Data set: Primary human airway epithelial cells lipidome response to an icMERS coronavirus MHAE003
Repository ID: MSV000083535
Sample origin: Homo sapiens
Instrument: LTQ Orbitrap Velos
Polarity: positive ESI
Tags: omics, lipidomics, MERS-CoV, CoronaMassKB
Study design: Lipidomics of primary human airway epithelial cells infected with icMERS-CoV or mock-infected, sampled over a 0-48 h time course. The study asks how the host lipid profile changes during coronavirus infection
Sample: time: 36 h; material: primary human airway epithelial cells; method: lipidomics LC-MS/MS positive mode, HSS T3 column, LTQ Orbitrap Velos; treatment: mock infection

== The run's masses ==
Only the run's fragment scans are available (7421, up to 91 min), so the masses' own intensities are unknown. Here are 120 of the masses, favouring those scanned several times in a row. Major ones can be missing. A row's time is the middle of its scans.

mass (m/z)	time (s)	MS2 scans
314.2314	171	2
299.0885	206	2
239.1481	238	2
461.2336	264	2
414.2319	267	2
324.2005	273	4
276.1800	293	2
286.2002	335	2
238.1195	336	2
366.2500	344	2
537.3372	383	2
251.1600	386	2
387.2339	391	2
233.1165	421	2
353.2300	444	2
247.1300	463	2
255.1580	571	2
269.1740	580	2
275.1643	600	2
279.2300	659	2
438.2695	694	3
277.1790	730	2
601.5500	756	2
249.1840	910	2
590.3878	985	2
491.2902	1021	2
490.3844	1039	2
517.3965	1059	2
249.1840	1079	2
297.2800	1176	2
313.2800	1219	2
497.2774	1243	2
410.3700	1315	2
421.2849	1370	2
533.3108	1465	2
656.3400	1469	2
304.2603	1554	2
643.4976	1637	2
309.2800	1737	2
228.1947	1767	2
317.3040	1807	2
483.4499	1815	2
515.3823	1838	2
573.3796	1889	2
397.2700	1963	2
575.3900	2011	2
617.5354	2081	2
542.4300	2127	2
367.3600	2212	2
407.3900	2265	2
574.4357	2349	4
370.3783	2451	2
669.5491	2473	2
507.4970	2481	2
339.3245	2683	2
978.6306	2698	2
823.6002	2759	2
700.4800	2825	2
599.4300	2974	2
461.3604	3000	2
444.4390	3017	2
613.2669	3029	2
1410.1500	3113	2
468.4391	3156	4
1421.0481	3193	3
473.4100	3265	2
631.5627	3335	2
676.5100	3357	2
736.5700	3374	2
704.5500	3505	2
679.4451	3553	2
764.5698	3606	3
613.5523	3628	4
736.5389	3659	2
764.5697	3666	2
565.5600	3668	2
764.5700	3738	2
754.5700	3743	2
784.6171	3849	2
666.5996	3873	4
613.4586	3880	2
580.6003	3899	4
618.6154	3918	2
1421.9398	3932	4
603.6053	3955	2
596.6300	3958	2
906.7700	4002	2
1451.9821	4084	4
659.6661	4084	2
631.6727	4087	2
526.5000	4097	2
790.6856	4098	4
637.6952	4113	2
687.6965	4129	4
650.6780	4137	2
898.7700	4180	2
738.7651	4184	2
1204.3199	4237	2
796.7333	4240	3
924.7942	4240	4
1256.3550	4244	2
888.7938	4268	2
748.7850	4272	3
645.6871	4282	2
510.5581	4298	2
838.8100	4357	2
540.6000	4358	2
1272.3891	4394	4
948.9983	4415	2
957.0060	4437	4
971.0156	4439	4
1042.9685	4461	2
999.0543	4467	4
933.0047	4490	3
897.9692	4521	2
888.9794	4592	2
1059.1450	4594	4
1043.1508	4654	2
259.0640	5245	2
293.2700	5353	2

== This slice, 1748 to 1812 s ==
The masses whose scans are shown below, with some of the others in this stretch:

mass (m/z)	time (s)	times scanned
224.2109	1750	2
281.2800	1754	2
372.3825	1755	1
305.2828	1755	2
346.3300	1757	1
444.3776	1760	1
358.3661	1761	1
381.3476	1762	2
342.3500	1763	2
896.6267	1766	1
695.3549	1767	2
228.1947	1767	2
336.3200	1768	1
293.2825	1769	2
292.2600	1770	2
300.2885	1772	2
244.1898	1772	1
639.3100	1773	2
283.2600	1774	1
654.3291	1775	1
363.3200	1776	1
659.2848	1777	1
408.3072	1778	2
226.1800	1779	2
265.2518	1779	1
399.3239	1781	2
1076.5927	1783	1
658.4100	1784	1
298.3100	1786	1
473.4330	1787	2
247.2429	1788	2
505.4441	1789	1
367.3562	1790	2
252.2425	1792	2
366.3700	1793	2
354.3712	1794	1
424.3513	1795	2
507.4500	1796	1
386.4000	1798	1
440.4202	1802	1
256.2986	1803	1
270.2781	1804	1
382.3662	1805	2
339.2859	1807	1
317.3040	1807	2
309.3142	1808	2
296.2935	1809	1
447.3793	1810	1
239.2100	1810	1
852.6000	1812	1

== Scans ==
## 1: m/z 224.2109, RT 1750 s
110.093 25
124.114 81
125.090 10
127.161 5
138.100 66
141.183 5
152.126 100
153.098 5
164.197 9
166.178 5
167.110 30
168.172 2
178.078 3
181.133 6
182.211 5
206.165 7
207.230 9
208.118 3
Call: The ion is C13H26N3+. A better scan would help confirm this. Much of the strong signal is not assigned to this ion.

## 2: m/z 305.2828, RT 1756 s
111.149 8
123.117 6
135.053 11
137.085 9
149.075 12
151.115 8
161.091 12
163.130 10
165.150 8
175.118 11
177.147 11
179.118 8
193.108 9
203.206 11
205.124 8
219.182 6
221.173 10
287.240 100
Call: The ion is C21H37O+. A better scan would help confirm this. Much of the strong signal is not assigned to this ion.

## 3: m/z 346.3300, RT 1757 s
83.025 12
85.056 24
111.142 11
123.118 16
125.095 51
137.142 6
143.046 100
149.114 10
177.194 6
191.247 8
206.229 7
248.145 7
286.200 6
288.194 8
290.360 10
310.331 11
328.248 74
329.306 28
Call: Best ion formula, uncertain: C20H44NO3+. Much of the strong signal is not assigned to this ion.

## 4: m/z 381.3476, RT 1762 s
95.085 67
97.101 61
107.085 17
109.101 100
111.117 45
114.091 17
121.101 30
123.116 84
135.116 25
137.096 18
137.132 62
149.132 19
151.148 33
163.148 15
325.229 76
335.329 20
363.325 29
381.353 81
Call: Low-mass fragments fit 163.148 C12H19+, 151.148 C11H19+, 149.132 C11H17+, 137.132 C10H17+, 135.116 C10H15+, 123.116 C9H15+, 121.101 C9H13+, 111.117 C8H15+, 109.101 C8H13+, 107.085 C8H11+, 97.101 C7H13+, 95.085 C7H11+. No confident formula. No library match.

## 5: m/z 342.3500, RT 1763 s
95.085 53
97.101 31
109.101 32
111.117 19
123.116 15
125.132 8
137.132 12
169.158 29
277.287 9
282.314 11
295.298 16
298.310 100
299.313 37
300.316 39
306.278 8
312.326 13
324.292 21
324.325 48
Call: Low-mass fragments fit 137.132 C10H17+, 125.132 C9H17+, 123.116 C9H15+, 111.117 C8H15+, 109.101 C8H13+, 97.101 C7H13+, 95.085 C7H11+. No confident formula. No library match.

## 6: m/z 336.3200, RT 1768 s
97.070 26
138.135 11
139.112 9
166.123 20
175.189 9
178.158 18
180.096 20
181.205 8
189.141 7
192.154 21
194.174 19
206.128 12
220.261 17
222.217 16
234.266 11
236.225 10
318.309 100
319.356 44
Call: Losses from the precursor: H2O to 318.309. No confident formula. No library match.

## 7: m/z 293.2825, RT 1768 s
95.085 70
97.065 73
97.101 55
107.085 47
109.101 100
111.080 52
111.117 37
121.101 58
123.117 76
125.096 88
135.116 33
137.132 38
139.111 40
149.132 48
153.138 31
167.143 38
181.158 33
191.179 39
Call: The ion is C20H37O+. (p = 1.00).
Assigned peaks:
191.179 C14H23+
181.158 C12H21O+
167.143 C11H19O+
149.132 C11H17+
139.111 C9H15O+
137.132 C10H17+
135.116 C10H15+
125.096 C8H13O+
123.117 C9H15+
121.101 C9H13+
111.117 C8H15+
111.080 C7H11O+
109.101 C8H13+
107.085 C8H11+
97.101 C7H13+
97.065 C6H9O+
95.085 C7H11+

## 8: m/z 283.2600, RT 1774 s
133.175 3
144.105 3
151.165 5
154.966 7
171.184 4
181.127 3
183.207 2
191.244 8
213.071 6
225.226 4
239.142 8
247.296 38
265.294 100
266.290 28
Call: Best ion formula, uncertain: C18H35O2+. A better scan would help confirm this. Much of the strong signal is not assigned to this ion.

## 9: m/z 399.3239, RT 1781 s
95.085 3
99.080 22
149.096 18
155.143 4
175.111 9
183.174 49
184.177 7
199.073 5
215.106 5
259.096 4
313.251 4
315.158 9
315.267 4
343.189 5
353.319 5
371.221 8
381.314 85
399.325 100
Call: Best ion formula, uncertain: C27H43O2+. (p = 0.80).
Assigned peaks:
399.325 C27H43O2+ precursor
381.314 C27H41O+ loss of H2O
353.319 C26H41+ loss of CH2O2
315.267 C22H35O+ loss of C5H8O
313.251 C22H33O+ loss of C5H10O
215.106 C14H15O2+
183.174 C12H23O+
175.111 C12H15O+
155.143 C10H19O+
149.096 C10H13O+
99.080 C6H11O+
95.085 C7H11+

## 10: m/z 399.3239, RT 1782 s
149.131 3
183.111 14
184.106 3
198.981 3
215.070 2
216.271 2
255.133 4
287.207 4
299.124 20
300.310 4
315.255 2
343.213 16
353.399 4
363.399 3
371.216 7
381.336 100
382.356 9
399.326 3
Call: Best ion formula, uncertain: C27H43O2+. A better scan would help confirm this. Much of the strong signal is not assigned to this ion.

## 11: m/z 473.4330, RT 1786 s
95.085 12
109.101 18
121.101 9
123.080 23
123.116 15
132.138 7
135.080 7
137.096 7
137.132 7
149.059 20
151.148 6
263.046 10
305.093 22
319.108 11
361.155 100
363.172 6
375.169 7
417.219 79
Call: Low-mass fragments fit 151.148 C11H19+, 137.132 C10H17+, 132.138 C7H18NO+, 123.116 C9H15+, 121.101 C9H13+, 109.101 C8H13+, 95.085 C7H11+. No confident formula. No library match.

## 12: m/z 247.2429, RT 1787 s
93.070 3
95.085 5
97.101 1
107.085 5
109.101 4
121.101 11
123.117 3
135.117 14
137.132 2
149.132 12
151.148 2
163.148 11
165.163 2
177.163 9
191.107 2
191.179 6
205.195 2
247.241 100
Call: The ion is C18H31+. (p = 1.00).
Assigned peaks:
247.241 C18H31+ precursor
205.195 C15H25+ loss of C3H6
191.179 C14H23+ loss of C4H8
177.163 C13H21+ loss of C5H10
165.163 C12H21+ loss of C6H10
163.148 C12H19+ loss of C6H12
151.148 C11H19+ loss of C7H12
149.132 C11H17+ loss of C7H14
137.132 C10H17+
135.117 C10H15+
123.117 C9H15+
121.101 C9H13+
109.101 C8H13+
107.085 C8H11+
97.101 C7H13+
95.085 C7H11+
93.070 C7H9+

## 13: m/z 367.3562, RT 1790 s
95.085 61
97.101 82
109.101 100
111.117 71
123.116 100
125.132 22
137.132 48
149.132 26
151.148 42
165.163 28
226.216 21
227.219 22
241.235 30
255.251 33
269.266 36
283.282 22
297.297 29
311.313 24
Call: Tentatively the lipid FA 24:1 (C24H46O2, [M+H]+). (p = 0.56).
Assigned peaks:
165.163 C12H21+
151.148 C11H19+
149.132 C11H17+
137.132 C10H17+
125.132 C9H17+
123.116 C9H15+
111.117 C8H15+
109.101 C8H13+
97.101 C7H13+
95.085 C7H11+

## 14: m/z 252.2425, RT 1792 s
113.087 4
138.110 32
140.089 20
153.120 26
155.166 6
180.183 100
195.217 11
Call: The ion is C15H30N3+. A better scan would help confirm this. Much of the strong signal is not assigned to this ion.

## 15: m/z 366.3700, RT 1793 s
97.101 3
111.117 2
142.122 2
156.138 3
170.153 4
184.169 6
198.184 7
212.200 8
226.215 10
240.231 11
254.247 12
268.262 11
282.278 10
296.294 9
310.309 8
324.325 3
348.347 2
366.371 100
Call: C24H48NO+; most likely C24H47NO as [M+H]+. No structure assigned. (p = 0.98). Class: Fatty Acyls.
Assigned peaks:
366.371 C24H48NO+ precursor
324.325 C21H42NO+ loss of C3H6
310.309 C20H40NO+ loss of C4H8
296.294 C19H38NO+ loss of C5H10
282.278 C18H36NO+ loss of C6H12
268.262 C17H34NO+ loss of C7H14
254.247 C16H32NO+
240.231 C15H30NO+
226.215 C14H28NO+
212.200 C13H26NO+
198.184 C12H24NO+
184.169 C11H22NO+
170.153 C10H20NO+
156.138 C9H18NO+
142.122 C8H16NO+
111.117 C8H15+
97.101 C7H13+

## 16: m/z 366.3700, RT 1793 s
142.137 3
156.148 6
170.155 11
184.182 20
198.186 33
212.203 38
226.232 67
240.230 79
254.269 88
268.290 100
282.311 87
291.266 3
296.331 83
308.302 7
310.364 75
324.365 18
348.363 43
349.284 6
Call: The ion is C24H48NO+. A better scan would help confirm this. Much of the strong signal is not assigned to this ion.

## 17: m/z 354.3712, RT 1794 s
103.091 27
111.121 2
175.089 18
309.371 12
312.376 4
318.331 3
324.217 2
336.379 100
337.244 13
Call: Best ion formula, uncertain: C23H48NO+. A better scan would help confirm this. Much of the strong signal is not assigned to this ion.

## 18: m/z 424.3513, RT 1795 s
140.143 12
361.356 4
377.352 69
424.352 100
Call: Low-mass fragments fit 140.143 C9H18N+. Formula candidates: C24H46N3O3+ 0.42. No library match.

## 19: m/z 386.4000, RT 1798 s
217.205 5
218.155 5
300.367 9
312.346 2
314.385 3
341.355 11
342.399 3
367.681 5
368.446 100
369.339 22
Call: Best ion formula, uncertain: C24H52NO2+. A better scan would help confirm this. Much of the strong signal is not assigned to this ion.

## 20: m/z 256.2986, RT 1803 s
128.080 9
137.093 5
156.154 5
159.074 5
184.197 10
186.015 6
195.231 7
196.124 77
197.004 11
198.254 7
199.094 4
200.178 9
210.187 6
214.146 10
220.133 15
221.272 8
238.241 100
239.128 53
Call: Best ion formula, uncertain: C17H38N+. Much of the strong signal is not assigned to this ion.

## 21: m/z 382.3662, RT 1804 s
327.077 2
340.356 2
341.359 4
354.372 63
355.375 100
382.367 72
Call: Best ion formula, uncertain: C24H48NO2+.

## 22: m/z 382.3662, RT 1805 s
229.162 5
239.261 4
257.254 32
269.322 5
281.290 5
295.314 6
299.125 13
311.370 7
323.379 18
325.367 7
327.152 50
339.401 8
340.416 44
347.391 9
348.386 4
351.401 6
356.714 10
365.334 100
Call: Best ion formula, uncertain: C24H48NO2+.

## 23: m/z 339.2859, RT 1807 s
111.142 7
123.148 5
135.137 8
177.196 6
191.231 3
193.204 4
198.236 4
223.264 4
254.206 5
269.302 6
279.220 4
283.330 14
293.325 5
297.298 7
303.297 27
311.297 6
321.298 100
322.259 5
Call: Best ion formula, uncertain: C19H40NaO3+. This ion alone may not settle the call. Much of the strong signal is not assigned to this ion.

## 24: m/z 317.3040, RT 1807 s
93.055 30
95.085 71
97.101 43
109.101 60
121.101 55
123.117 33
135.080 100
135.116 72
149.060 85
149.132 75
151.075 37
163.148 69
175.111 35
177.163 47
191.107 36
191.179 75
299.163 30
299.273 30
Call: Best ion formula, uncertain: C19H41O3+. A better scan would help confirm this.

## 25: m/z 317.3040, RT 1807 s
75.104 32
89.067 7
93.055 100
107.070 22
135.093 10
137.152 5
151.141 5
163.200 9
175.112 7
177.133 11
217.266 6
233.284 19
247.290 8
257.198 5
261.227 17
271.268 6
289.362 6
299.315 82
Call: Best ion formula, uncertain: C19H41O3+.

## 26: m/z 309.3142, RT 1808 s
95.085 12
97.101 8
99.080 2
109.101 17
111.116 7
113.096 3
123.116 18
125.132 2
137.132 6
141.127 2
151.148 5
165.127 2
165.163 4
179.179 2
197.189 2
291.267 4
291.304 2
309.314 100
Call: The ion is C21H41O+. (p = 1.00).
Assigned peaks:
309.314 C21H41O+ precursor
291.304 C21H39+ loss of H2O
197.189 C13H25O+
179.179 C13H23+
165.163 C12H21+
151.148 C11H19+
141.127 C9H17O+
137.132 C10H17+
125.132 C9H17+
123.116 C9H15+
113.096 C7H13O+
111.116 C8H15+
109.101 C8H13+
99.080 C6H11O+
97.101 C7H13+
95.085 C7H11+

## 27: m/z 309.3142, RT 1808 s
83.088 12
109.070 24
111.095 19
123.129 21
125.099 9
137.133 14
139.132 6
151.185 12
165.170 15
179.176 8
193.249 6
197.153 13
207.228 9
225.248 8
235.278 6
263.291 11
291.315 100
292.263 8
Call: The ion is C21H41O+. A better scan would help confirm this. Much of the strong signal is not assigned to this ion.

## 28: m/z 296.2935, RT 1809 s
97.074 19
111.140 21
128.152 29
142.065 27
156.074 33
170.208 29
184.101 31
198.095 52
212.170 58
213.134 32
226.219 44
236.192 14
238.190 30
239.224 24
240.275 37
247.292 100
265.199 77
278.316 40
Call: No confident formula. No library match.

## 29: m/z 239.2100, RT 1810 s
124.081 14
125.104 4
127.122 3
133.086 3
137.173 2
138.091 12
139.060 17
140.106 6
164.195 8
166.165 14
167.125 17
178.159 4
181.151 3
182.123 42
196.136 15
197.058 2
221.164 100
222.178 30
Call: Best ion formula, uncertain: C14H27N2O+. A better scan would help confirm this. Much of the strong signal is not assigned to this ion.

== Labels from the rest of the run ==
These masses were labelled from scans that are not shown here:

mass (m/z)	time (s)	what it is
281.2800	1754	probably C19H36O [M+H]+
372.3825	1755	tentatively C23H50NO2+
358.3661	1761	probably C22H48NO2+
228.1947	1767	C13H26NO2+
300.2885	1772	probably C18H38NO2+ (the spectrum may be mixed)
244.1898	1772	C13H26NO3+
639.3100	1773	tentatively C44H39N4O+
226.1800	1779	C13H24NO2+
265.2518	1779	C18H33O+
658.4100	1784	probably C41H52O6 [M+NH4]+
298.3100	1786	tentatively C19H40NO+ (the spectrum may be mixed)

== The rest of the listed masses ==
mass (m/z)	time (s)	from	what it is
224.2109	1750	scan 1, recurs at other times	probably C13H26N3+ (the spectrum may be mixed) (perhaps background, or a peak's tail)
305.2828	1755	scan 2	probably C21H37O+ (the spectrum may be mixed)
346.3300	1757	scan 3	tentatively C20H44NO3+ (the spectrum may be mixed)
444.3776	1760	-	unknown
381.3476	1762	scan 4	unknown
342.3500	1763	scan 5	unknown
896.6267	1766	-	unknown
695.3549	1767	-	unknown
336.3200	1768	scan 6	unknown
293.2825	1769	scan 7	C20H37O+
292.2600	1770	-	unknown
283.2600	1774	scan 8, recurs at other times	tentatively C18H35O2+ (the spectrum may be mixed) (perhaps background, or a peak's tail)
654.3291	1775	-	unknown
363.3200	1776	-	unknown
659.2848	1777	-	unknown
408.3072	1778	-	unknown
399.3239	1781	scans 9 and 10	tentatively C27H43O2+
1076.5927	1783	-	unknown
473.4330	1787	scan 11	unknown
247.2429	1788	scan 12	C18H31+
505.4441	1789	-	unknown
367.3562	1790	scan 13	tentatively FA 24:1, C24H46O2 [M+H]+
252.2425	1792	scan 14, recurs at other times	probably C15H30N3+ (the spectrum may be mixed) (perhaps background, or a peak's tail)
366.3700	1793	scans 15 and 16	probably C24H47NO [M+H]+
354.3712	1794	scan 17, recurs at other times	tentatively C23H48NO+ (the spectrum may be mixed) (perhaps background, or a peak's tail)
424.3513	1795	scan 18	unknown
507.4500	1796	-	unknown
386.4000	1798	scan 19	tentatively C24H52NO2+ (the spectrum may be mixed)
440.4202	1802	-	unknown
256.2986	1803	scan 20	tentatively C17H38N+ (the spectrum may be mixed)
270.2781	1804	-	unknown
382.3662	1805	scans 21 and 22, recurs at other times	tentatively C24H48NO2+ (perhaps background, or a peak's tail)
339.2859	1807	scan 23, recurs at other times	tentatively C19H40NaO3+ (the spectrum may be mixed) (perhaps background, or a peak's tail)
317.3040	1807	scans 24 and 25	tentatively C19H41O3+
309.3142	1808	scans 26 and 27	C21H41O+
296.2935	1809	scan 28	unknown
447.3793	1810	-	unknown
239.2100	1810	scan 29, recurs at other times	tentatively C14H27N2O+ (the spectrum may be mixed) (perhaps background, or a peak's tail)
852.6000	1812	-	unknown